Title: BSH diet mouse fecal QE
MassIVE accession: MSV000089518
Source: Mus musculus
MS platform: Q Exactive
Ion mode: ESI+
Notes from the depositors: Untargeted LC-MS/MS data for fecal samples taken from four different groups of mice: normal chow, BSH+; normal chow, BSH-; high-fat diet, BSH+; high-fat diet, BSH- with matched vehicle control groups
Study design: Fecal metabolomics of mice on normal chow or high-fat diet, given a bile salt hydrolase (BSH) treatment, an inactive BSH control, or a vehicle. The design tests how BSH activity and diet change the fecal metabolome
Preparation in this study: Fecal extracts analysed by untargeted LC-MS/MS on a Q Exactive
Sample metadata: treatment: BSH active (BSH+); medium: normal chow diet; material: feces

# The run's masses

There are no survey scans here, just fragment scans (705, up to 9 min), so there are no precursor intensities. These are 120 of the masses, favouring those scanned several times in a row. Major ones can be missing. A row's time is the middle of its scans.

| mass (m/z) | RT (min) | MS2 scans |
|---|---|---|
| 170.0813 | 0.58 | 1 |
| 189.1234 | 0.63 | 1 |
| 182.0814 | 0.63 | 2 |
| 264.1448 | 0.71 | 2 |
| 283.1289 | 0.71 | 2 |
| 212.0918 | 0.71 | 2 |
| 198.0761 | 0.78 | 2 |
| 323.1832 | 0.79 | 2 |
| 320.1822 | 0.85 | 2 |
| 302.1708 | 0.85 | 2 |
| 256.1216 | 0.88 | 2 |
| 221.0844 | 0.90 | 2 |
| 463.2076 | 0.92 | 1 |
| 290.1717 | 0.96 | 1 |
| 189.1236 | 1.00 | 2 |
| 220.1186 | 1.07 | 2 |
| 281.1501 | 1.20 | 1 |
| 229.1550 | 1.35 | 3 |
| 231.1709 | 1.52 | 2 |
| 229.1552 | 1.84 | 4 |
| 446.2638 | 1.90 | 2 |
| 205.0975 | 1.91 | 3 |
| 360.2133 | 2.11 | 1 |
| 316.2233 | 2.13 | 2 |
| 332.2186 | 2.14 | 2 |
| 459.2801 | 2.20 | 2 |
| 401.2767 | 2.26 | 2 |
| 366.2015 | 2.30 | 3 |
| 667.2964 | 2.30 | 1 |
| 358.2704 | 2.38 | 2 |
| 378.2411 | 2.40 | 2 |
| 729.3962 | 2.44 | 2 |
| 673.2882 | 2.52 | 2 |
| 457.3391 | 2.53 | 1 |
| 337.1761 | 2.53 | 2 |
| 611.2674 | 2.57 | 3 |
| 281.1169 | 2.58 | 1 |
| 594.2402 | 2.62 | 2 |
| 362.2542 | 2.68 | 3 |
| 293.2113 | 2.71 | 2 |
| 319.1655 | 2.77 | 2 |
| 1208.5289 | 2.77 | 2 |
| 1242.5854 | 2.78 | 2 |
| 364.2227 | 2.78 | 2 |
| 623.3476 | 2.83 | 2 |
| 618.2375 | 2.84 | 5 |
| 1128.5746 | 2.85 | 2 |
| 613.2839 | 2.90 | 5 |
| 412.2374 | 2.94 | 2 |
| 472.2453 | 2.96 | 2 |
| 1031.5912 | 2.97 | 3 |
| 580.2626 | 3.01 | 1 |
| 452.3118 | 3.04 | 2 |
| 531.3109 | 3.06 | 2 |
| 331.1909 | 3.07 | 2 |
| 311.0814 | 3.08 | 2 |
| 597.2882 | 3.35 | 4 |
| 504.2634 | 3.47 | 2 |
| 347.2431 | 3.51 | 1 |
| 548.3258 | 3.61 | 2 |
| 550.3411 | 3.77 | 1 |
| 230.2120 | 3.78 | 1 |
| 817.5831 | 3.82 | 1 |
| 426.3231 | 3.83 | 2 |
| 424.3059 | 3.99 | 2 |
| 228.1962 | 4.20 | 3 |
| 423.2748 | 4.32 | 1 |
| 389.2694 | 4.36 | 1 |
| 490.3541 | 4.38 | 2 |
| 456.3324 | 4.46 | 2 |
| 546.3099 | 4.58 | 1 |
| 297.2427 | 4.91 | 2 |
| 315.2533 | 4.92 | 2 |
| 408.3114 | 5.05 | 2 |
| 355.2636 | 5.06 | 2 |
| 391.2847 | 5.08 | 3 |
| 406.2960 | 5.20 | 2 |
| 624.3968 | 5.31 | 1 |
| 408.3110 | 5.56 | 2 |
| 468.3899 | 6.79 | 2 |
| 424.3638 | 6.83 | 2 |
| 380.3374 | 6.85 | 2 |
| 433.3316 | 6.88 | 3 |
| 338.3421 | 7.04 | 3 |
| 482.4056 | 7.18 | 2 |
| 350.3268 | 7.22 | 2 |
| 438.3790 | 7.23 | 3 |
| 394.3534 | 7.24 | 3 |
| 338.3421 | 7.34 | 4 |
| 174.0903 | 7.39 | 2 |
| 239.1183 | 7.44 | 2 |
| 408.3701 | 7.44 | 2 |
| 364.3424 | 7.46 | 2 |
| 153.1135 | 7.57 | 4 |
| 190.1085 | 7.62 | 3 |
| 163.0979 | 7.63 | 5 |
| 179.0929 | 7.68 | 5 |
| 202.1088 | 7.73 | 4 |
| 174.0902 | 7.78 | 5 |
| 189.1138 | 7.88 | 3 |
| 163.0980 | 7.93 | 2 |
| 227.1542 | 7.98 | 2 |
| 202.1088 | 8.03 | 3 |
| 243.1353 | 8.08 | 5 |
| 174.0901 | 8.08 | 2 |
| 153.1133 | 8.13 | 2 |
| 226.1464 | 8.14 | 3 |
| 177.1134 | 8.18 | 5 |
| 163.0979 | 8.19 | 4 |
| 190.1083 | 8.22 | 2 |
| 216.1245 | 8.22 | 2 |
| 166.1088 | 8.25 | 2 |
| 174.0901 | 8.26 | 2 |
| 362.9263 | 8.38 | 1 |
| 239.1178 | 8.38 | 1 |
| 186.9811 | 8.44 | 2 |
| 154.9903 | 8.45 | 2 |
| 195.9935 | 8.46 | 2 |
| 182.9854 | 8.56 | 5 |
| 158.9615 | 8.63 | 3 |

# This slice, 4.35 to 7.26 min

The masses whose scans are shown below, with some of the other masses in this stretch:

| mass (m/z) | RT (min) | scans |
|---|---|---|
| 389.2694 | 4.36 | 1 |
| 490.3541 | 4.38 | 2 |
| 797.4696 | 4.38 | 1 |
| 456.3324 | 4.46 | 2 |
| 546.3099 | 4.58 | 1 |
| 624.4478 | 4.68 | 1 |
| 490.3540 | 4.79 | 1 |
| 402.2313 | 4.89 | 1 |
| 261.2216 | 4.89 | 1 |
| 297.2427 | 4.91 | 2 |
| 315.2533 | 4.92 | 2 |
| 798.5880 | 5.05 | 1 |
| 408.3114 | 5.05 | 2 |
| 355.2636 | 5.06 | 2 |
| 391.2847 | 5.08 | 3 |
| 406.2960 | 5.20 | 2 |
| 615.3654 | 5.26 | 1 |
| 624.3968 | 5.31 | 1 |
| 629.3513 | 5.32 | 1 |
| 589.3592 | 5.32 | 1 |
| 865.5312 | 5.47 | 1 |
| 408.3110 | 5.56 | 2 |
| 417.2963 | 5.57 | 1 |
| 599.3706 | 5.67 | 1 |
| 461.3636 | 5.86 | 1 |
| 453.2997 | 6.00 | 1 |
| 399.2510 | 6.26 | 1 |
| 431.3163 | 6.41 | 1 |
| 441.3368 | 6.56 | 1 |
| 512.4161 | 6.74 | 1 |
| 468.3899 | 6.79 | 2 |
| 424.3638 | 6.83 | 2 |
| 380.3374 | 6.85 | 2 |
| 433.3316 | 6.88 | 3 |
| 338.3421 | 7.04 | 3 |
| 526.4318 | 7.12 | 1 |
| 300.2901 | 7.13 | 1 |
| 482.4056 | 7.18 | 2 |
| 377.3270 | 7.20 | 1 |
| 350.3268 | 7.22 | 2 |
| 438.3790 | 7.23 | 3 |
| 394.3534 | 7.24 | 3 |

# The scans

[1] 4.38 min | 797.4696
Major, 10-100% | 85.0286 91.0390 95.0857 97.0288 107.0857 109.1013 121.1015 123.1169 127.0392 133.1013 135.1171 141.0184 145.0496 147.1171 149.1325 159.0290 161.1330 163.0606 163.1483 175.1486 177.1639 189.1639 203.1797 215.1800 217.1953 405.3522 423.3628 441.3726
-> [M+H]+ of C42H68O14; a weak lead is Soyasaponin III, CC1(C)CC(O)C2(C)CCC3(C)C(=CCC4C5(C)CCC(OC6OC(C(=O)O)C(O)C(O)C6OC6OC(CO)C(O)C(O)C6O)C(C)(CO)C5CCC43C)C2C1 or something close to it. (p = 0.52).
Chance of each structure for C42H68O14 [M+H]+: 0.29 Soyasaponin III, CC1(C)CC(O)C2(C)CCC3(C)C(=CCC4C5(C)CCC(OC6OC(C(=O)O)C(O)C(O)C6OC6OC(CO)C(O)C(O)C6O)C(C)(CO)C5CCC43C)C2C1 | 0.71 other
Peak formulas, by exact mass: 85.0286 C4H5O2+ | 91.0390 C3H7O3+ | 95.0857 C7H11+ | 97.0288 C5H5O2+ | 107.0857 C8H11+ | 109.1013 C8H13+ | 121.1015 C9H13+ | 123.1169 C9H15+ | 127.0392 C6H7O3+ | 133.1013 C10H13+ | 135.1171 C10H15+ | 141.0184 C6H5O4+ | 145.0496 C6H9O4+ | 147.1171 C11H15+ | 149.1325 C11H17+ | 159.0290 C6H7O5+ | 161.1330 C12H17+ | 163.0606 C6H11O5+ | 163.1483 C12H19+ | 175.1486 C13H19+ | 177.1639 C13H21+ | 189.1639 C14H21+ | 203.1797 C15H23+ | 215.1800 C16H23+ | 217.1953 C16H25+ | 405.3522 C30H45+ | 423.3628 C30H47O+ | 441.3726 C30H49O2+

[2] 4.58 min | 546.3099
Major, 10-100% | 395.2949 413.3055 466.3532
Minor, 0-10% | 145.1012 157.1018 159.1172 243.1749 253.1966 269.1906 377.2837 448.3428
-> Best ion formula, uncertain: C27H48NO8S+.

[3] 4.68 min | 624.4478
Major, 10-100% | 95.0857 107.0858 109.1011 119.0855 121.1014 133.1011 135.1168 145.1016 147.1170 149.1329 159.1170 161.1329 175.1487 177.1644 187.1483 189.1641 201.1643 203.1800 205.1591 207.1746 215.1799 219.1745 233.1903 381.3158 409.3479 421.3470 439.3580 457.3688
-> Likely formula C35H58O8 ([M+NH4]+, ion C35H62NO8+). (p = 0.98).
Chance of each structure for C35H58O8 [M+NH4]+: 0.13 CC1(C)CC2C3=CCC4C5(C)CCC(O)C(C)(CO)C5CCC4(C)C3(C)CCC2(C)C(OC2OCC(O)C(O)C2O)C1O | 0.05 CC1(C)CC2C3=CCC4C5(C)CCC(O)C(C)(CO)C5CCC4(C)C3(C)CCC2(C)C(O)C1OC1OCC(O)C(O)C1O | 0.82 other
Peak formulas, by exact mass: 95.0857 C7H11+ | 107.0858 C8H11+ | 109.1011 C8H13+ | 119.0855 C9H11+ | 121.1014 C9H13+ | 133.1011 C10H13+ | 135.1168 C10H15+ | 145.1016 C11H13+ | 147.1170 C11H15+ | 149.1329 C11H17+ | 159.1170 C12H15+ | 161.1329 C12H17+ | 175.1487 C13H19+ | 177.1644 C13H21+ | 187.1483 C14H19+ | 189.1641 C14H21+ | 201.1643 C15H21+ | 203.1800 C15H23+ | 205.1591 C14H21O+ | 207.1746 C14H23O+ | 215.1799 C16H23+ | 219.1745 C15H23O+ | 233.1903 C16H25O+ | 457.3688 C30H49O3+

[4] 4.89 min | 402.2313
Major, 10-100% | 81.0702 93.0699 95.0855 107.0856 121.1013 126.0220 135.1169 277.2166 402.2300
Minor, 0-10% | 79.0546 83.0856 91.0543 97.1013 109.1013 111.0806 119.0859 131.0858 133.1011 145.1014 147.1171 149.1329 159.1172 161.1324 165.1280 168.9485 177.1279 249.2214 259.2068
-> A weak lead: FA 18:3;O amide of taurine, C20H35NO5S, [M+H]+. (p = 0.61).
Peak formulas, by exact mass: 79.0546 C6H7+ | 81.0702 C6H9+ | 91.0543 C7H7+ | 93.0699 C7H9+ | 95.0855 C7H11+ | 107.0856 C8H11+ | 109.1013 C8H13+ | 111.0806 C7H11O+ | 119.0859 C9H11+ | 121.1013 C9H13+ | 126.0220 C2H8NO3S+ | 131.0858 C10H11+ | 133.1011 C10H13+ | 135.1169 C10H15+ | 147.1171 C11H15+ | 149.1329 C11H17+ | 159.1172 C12H15+ | 161.1324 C12H17+ | 249.2214 C17H29O+ | 259.2068 C18H27O+ | 277.2166 C18H29O2+ | 402.2300 C20H36NO5S+ precursor

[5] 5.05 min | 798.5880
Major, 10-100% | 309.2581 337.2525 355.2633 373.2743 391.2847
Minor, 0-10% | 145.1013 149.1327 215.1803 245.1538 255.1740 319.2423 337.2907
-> [2M+NH4]+ of C24H38O4; probably 12-Ketolithocholic acid, CC(CCC(=O)O)C1CCC2C3CCC4CC(O)CCC4(C)C3CC(=O)C12C or a near isomer. Another ion of the same compound would help confirm this. (p = 0.78).
Peak formulas, by exact mass: 145.1013 C11H13+ | 309.2581 C23H33+ | 319.2423 C24H31+ | 337.2525 C24H33O+ | 355.2633 C24H35O2+ | 373.2743 C24H37O3+ | 391.2847 C24H39O4+

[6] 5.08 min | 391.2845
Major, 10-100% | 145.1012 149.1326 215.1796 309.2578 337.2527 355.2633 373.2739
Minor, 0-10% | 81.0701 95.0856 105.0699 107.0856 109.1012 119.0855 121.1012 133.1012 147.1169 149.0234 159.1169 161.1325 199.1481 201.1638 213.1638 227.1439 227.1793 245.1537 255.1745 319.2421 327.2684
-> Comes out with scan 5, and together they fit one molecule, C24H38O4, as [2M+NH4]+ there and [M+H]+ here. Neutral formula C24H38O4 ([M+H]+); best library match 12-Ketolithocholic acid, SMILES CC(CCC(=O)O)C1CCC2C3CCC4CC(O)CCC4(C)C3CC(=O)C12C.
Peak formulas, by exact mass: 81.0701 C6H9+ | 95.0856 C7H11+ | 105.0699 C8H9+ | 107.0856 C8H11+ | 109.1012 C8H13+ | 119.0855 C9H11+ | 121.1012 C9H13+ | 133.1012 C10H13+ | 145.1012 C11H13+ | 147.1169 C11H15+ | 149.1326 C11H17+ | 159.1169 C12H15+ | 161.1325 C12H17+ | 199.1481 C15H19+ | 201.1638 C15H21+ | 213.1638 C16H21+ | 215.1796 C16H23+ | 227.1793 C17H23+ | 245.1537 C16H21O2+ | 309.2578 C23H33+ | 319.2421 C24H31+ | 327.2684 C23H35O+ | 337.2527 C24H33O+ | 355.2633 C24H35O2+ | 373.2739 C24H37O3+

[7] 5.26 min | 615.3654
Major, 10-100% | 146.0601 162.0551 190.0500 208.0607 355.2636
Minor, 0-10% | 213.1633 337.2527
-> Best ion formula, uncertain: C34H51N2O8+. (p = 0.65).
Peak formulas, by exact mass: 146.0601 C9H8NO+ | 162.0551 C9H8NO2+ | 190.0500 C10H8NO3+ | 208.0607 C10H10NO4+ | 355.2636 C24H35O2+

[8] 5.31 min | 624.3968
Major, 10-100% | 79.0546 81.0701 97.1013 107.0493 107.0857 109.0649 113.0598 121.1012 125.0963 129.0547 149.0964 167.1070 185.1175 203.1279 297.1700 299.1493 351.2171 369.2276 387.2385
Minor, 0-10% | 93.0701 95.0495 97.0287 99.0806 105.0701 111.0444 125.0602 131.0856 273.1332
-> Best ion formula, uncertain: C30H58NO12+. Another ion of the same compound would help confirm this. (p = 0.75).
Peak formulas, by exact mass: 79.0546 C6H7+ | 81.0701 C6H9+ | 93.0701 C7H9+ | 97.1013 C7H13+ | 99.0806 C6H11O+ | 105.0701 C8H9+ | 107.0493 C7H7O+ | 107.0857 C8H11+ | 109.0649 C7H9O+ | 111.0444 C6H7O2+ | 113.0598 C6H9O2+ | 121.1012 C9H13+ | 125.0602 C7H9O2+ | 125.0963 C8H13O+ | 129.0547 C6H9O3+ | 131.0856 C10H11+ | 149.0964 C10H13O+ | 167.1070 C10H15O2+ | 185.1175 C10H17O3+ | 203.1279 C10H19O4+ | 273.1332 C13H21O6+ | 297.1700 C16H25O5+ | 299.1493 C15H23O6+ | 387.2385 C20H35O7+

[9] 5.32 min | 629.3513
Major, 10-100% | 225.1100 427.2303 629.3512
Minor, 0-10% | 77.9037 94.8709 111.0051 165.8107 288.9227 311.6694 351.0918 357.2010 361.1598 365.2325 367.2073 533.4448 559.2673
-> Best ion formula, uncertain: C30H54NaO12+. (p = 0.76).
Peak formulas, by exact mass: 111.0051 C3H4NaO3+ | 225.1100 C10H18NaO4+ | 351.0918 C13H19O11+ | 365.2325 C21H33O5+ | 427.2303 C20H36NaO8+ | 629.3512 C30H54NaO12+ precursor

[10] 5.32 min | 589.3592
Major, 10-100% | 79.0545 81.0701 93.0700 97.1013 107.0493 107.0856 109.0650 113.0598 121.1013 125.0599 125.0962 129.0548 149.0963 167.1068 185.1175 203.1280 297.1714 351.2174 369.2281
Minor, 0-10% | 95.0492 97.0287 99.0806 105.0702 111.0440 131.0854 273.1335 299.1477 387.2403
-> Ranked ion formulas (unconfirmed): C30H53O11+, score 0.82. Assuming C30H53O11+: assigned product ions: 369.2281 C20H33O6+, 351.2174 C20H31O5+, 273.1335 C13H21O6+, 203.1280 C10H19O4+, 185.1175 C10H17O3+, 167.1068 C10H15O2+, 149.0963 C10H13O+, 131.0854 C10H11+, 129.0548 C6H9O3+, 125.0962 C8H13O+, 125.0599 C7H9O2+, 121.1013 C9H13+, 113.0598 C6H9O2+, 111.0440 C6H7O2+, 109.0650 C7H9O+, 107.0856 C8H11+, 107.0493 C7H7O+, 105.0702 C8H9+, 99.0806 C6H11O+, 97.1013 C7H13+, 97.0287 C5H5O2+, 95.0492 C6H7O+, 93.0700 C7H9+, 81.0701 C6H9+, 79.0545 C6H7+.

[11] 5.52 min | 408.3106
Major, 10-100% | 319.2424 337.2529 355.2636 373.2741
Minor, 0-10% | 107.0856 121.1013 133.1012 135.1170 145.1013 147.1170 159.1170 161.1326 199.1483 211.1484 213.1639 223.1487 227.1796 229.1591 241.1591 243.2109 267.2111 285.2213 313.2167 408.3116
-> Likely formula C24H38O4 ([M+NH4]+, ion C24H42NO4+). (p = 0.93).
Chance of each structure for C24H38O4 [M+NH4]+: 0.28 12alpha-hydroxy-3-oxo-5beta-cholan-24-oate, CC(CCC(=O)O)C1CCC2C3CCC4CC(=O)CCC4(C)C3CC(O)C12C | 0.21 7alpha-hydroxy-3-oxo-5beta-cholan-24-oate, CC(CCC(=O)O)C1CCC2C3C(O)CC4CC(=O)CCC4(C)C3CCC12C | 0.03 CC(CCC(=O)O)C1CCC2C3CC(=O)C4CC(O)CCC4(C)C3CCC12C | 0.48 other
Peak formulas, by exact mass: 213.1639 C16H21+ | 243.2109 C18H27+ | 319.2424 C24H31+ | 337.2529 C24H33O+ | 355.2636 C24H35O2+ | 373.2741 C24H37O3+ | 408.3116 C24H42NO4+ precursor

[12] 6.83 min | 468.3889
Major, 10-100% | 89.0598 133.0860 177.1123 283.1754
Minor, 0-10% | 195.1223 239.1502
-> Likely formula C24H50O7 ([M+NH4]+, ion C24H54NO7+). (p = 0.84).
Chance of each structure for C24H50O7 [M+NH4]+: 0.38 Hexaethylene glycol monododecyl ether, CCCCCCCCCCCCOCCOCCOCCOCCOCCOCCO | 0.05 CCCCCCCCCCC(C)OCCOCCOCCOCCOCCOCCO (in silico) | 0.57 other
Peak formulas, by exact mass: 195.1223 C8H19O5+ | 283.1754 C12H27O7+

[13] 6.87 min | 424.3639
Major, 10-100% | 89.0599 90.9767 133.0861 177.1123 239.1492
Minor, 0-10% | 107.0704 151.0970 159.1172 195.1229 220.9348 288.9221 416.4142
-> [M+NH4]+ of C22H46O6; probably Laureth-5, CCCCCCCCCCCCOCCOCCOCCOCCOCCO or a near isomer. (p = 0.78). Likely class: Organooxygen compounds.
Chance of each structure for C22H46O6 [M+NH4]+: 0.49 Laureth-5, CCCCCCCCCCCCOCCOCCOCCOCCOCCO | 0.17 CCCCCCCCCCC(C)OCCOCCOCCOCCOCCO | 0.09 CCCCCCCCCC(CC)OCCOCCOCCOCCOCCO | 0.04 CCCCCCCC(CCCC)OCCOCCOCCOCCOCCO | 0.21 other
Peak formulas, by exact mass: 151.0970 C6H15O4+ | 195.1229 C8H19O5+ | 239.1492 C10H23O6+

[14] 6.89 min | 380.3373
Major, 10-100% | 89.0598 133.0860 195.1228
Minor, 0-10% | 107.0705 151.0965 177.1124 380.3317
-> [M+NH4]+ of C20H42O5; a weak lead is 3,6,9,12-Tetraoxatetracosan-1-ol, CCCCCCCCCCCCOCCOCCOCCOCCO or something close to it. (p = 0.69).
Peak formulas, by exact mass: 107.0705 C4H11O3+ | 151.0965 C6H15O4+ | 195.1228 C8H19O5+

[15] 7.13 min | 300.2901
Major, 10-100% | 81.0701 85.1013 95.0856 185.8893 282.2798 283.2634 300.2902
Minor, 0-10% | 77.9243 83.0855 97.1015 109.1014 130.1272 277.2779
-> [M+H]+ of C18H37NO2; probably Palmitoylethanolamide, CCCCCCCCCCCCCCCC(=O)NCCO or a near isomer. (p = 0.75).
Peak formulas, by exact mass: 81.0701 C6H9+ | 83.0855 C6H11+ | 85.1013 C6H13+ | 95.0856 C7H11+ | 97.1015 C7H13+ | 109.1014 C8H13+ | 282.2798 C18H36NO+ | 283.2634 C18H35O2+ | 300.2902 C18H38NO2+ precursor

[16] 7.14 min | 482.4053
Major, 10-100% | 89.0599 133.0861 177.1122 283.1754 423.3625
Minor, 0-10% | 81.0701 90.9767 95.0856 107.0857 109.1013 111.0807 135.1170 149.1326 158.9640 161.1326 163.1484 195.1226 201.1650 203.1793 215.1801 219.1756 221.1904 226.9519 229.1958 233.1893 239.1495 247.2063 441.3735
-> Likely formula C25H52O7 ([M+NH4]+, ion C25H56NO7+). (p = 0.85).
Chance of each structure for C25H52O7 [M+NH4]+: 0.27 CCCCCCCCCCCCCOCCOCCOCCOCCOCCOCCO | 0.08 CCCCCCCCCCCC(C)OCCOCCOCCOCCOCCOCCO (in silico) | 0.65 other
Peak formulas, by exact mass: 95.0856 C7H11+ | 109.1013 C8H13+ | 163.1484 C12H19+ | 195.1226 C8H19O5+ | 203.1793 C15H23+ | 283.1754 C12H27O7+

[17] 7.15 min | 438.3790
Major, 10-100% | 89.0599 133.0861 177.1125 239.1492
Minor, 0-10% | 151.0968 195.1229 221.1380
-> Likely formula C23H48O6 ([M+NH4]+, ion C23H52NO6+). (p = 0.89). Likely class: Organooxygen compounds.
Chance of each structure for C23H48O6 [M+NH4]+: 0.20 2-[2-[2-[2-(2-tridecoxyethoxy)ethoxy]ethoxy]ethoxy]ethanol, CCCCCCCCCCCCCOCCOCCOCCOCCOCCO | 0.11 CCCCCCCCCCCC(C)OCCOCCOCCOCCOCCO (in silico) | 0.69 other
Peak formulas, by exact mass: 151.0968 C6H15O4+ | 195.1229 C8H19O5+ | 239.1492 C10H23O6+

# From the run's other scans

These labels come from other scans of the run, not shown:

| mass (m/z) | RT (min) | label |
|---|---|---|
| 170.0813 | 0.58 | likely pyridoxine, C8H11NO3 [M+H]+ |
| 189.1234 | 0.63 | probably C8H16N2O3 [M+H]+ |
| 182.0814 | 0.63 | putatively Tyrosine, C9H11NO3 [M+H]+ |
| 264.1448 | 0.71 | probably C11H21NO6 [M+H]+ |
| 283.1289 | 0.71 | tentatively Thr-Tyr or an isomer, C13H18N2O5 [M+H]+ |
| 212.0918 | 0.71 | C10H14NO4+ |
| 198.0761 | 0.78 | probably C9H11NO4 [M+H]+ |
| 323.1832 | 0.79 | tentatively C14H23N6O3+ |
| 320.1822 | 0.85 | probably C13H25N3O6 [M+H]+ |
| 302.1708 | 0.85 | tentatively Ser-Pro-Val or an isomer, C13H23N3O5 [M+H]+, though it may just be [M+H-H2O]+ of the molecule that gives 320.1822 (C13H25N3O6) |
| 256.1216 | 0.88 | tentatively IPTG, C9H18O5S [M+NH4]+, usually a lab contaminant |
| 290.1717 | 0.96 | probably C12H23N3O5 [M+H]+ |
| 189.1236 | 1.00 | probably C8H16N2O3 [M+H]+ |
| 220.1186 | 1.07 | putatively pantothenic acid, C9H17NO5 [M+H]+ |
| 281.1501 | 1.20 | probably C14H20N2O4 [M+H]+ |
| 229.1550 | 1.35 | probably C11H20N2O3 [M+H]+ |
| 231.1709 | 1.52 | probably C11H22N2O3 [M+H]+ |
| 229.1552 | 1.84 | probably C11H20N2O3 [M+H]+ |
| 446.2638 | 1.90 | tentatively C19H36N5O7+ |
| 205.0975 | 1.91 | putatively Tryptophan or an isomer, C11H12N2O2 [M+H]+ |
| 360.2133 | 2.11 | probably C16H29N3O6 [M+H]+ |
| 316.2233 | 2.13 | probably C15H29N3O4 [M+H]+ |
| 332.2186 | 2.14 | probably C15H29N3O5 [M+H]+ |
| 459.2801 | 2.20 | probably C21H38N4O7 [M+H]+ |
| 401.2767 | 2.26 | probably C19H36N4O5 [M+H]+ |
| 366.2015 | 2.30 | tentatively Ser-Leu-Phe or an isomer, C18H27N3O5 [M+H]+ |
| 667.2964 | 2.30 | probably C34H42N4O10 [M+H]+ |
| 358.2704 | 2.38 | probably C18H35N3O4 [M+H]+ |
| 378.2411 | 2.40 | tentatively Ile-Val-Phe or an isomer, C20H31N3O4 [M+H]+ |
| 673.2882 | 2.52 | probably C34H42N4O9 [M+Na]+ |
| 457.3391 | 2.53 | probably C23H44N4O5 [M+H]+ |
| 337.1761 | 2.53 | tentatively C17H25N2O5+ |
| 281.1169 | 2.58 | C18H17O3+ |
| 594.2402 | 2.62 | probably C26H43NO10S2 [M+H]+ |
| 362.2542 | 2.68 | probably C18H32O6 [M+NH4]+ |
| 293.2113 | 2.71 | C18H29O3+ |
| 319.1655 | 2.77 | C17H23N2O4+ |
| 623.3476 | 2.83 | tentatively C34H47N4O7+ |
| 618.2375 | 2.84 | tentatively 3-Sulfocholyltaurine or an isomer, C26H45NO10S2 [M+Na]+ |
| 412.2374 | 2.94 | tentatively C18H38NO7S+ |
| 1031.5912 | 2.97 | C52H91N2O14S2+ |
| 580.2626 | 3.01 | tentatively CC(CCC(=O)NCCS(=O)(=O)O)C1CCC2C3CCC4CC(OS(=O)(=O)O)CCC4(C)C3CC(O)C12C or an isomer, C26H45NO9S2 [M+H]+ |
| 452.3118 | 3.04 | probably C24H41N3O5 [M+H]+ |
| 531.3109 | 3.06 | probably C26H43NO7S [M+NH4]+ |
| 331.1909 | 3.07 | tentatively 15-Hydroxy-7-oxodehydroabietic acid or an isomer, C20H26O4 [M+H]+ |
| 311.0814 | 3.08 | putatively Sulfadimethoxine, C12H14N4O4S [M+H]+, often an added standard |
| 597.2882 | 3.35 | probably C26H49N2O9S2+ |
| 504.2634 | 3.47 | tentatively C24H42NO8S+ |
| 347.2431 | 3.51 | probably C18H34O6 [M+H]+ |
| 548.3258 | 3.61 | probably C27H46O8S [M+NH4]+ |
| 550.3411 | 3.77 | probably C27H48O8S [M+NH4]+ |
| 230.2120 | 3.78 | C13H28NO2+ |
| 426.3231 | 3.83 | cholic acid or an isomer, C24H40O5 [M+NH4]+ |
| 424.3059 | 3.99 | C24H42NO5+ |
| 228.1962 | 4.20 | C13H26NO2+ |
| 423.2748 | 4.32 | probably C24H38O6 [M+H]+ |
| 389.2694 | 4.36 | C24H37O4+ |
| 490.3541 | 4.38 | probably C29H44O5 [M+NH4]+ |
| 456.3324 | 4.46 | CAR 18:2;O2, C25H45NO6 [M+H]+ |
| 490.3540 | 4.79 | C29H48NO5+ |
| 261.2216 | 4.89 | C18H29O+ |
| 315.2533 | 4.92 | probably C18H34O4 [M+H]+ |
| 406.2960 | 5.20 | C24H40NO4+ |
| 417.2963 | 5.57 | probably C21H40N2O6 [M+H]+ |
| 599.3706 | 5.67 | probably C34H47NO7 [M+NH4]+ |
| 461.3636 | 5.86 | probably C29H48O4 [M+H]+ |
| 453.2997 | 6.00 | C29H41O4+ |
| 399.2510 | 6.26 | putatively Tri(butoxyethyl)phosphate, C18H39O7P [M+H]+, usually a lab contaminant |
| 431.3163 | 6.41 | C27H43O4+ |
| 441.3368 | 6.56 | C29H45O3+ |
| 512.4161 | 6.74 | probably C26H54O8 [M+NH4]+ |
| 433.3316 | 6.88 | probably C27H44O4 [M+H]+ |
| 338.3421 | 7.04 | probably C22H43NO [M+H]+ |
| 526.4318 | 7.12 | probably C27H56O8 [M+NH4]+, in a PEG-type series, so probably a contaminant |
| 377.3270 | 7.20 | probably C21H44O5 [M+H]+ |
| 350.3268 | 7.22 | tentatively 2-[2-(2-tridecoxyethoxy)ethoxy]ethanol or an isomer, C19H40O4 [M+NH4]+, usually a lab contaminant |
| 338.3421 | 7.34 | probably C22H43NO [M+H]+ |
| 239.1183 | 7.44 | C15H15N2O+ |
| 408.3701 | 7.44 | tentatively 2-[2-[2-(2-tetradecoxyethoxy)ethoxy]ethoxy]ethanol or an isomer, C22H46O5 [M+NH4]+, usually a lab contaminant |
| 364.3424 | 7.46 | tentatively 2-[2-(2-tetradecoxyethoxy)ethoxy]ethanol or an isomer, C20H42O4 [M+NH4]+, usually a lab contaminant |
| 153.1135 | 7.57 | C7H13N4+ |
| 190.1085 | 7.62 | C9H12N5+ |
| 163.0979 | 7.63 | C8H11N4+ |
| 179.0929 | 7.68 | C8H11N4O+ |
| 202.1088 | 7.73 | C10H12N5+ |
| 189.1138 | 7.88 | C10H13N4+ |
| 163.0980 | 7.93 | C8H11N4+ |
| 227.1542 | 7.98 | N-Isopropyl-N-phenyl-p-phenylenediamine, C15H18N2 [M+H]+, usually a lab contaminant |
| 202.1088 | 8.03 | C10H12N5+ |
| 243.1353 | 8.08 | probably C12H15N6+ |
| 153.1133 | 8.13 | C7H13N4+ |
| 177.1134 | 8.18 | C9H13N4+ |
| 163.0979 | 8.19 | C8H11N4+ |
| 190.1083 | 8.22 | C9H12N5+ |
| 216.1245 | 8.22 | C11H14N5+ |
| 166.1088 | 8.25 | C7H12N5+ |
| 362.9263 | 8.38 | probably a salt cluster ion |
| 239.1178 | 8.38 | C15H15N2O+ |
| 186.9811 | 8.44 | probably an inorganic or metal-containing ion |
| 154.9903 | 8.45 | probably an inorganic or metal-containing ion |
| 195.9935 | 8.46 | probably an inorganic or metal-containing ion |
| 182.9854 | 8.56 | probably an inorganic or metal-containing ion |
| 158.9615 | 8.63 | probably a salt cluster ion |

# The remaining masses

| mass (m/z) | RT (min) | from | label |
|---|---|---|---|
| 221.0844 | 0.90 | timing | probably [M+H-H2O]+ of the molecule that gives 256.1216 (tentatively IPTG), usually a lab contaminant |
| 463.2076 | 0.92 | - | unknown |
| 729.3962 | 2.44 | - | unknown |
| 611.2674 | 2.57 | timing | probably [M+NH4]+ of the molecule that gives 594.2402 (C26H43NO10S2) |
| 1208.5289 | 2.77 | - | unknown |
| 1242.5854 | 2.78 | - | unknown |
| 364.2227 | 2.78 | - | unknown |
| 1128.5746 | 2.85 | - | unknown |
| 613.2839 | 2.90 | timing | probably [M+NH4]+ of the molecule that gives 618.2375 (tentatively 3-Sulfocholyltaurine or an isomer) |
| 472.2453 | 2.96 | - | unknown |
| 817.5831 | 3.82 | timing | probably [2M+H]+ of the molecule that gives 426.3231 (cholic acid or an isomer) |
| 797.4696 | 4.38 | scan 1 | tentatively Soyasaponin III or an isomer, C42H68O14 [M+H]+ |
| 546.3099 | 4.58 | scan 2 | tentatively C27H48NO8S+ |
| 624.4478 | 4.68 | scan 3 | probably C35H58O8 [M+NH4]+ |
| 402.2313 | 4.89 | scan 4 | tentatively FA 18:3;O amide of taurine, C20H35NO5S [M+H]+ |
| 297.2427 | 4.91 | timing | probably [M+H-H2O]+ of the molecule that gives 315.2533 (C18H34O4) |
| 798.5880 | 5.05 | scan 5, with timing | probably [2M+NH4]+ of the molecule that gives 391.2847 (putatively 12-Ketolithocholic acid) |
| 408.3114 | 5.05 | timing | probably [M+NH4]+ of the molecule that gives 391.2847 (putatively 12-Ketolithocholic acid) |
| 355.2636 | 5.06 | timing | probably [M+H-2H2O]+ of the molecule that gives 391.2847 (putatively 12-Ketolithocholic acid) |
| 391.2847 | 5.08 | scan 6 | putatively 12-Ketolithocholic acid, C24H38O4 [M+H]+ |
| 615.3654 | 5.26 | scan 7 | tentatively C34H51N2O8+ |
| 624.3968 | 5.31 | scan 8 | tentatively C30H58NO12+ |
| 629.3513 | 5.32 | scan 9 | tentatively C30H54NaO12+ |
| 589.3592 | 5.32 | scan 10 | unknown |
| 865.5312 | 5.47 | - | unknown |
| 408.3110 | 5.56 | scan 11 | probably C24H38O4 [M+NH4]+ |
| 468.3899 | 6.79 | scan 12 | probably C24H50O7 [M+NH4]+ |
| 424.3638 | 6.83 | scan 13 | likely Laureth-5 or an isomer, C22H46O6 [M+NH4]+, usually a lab contaminant |
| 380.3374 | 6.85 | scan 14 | tentatively 3,6,9,12-Tetraoxatetracosan-1-ol or an isomer, C20H42O5 [M+NH4]+, usually a lab contaminant |
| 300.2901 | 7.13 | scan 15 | likely Palmitoylethanolamide or an isomer, C18H37NO2 [M+H]+ |
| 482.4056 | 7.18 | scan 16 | probably C25H52O7 [M+NH4]+, in a PEG-type series, so probably a contaminant |
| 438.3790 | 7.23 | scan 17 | probably C23H48O6 [M+NH4]+, in a PEG-type series, so probably a contaminant |
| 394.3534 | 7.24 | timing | probably [M+NH4]+ of the molecule that gives 377.3270 (C21H44O5) |
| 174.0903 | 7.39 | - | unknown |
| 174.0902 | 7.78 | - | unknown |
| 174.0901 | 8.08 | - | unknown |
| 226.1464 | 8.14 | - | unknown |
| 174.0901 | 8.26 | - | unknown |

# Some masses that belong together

- At 0.88 min, 2 masses probably come from one molecule, tentatively IPTG (C9H18O5S), usually a lab contaminant: 256.1216 [M+NH4]+ and 221.0844 [M+H-H2O]+.
- At 2.62 min, 2 masses probably come from one molecule, C26H43NO10S2: 594.2402 [M+H]+ and 611.2674 [M+NH4]+.
- At 2.84 min, 2 masses probably come from one molecule, tentatively 3-Sulfocholyltaurine or an isomer (C26H45NO10S2): 618.2375 [M+Na]+ and 613.2839 [M+NH4]+.
- At 3.83 min, 2 masses probably come from one molecule, cholic acid or an isomer (C24H40O5): 426.3231 [M+NH4]+ and 817.5831 [2M+H]+.
- At 4.92 min, 2 masses probably come from one molecule, C18H34O4: 315.2533 [M+H]+ and 297.2427 [M+H-H2O]+.
- At 5.08 min, 4 masses probably come from one molecule, putatively 12-Ketolithocholic acid (C24H38O4): 391.2847 [M+H]+, 408.3114 [M+NH4]+, 355.2636 [M+H-2H2O]+ and 798.5880 [2M+NH4]+.
- At 7.20 min, 2 masses probably come from one molecule, C21H44O5: 377.3270 [M+H]+ and 394.3534 [M+NH4]+.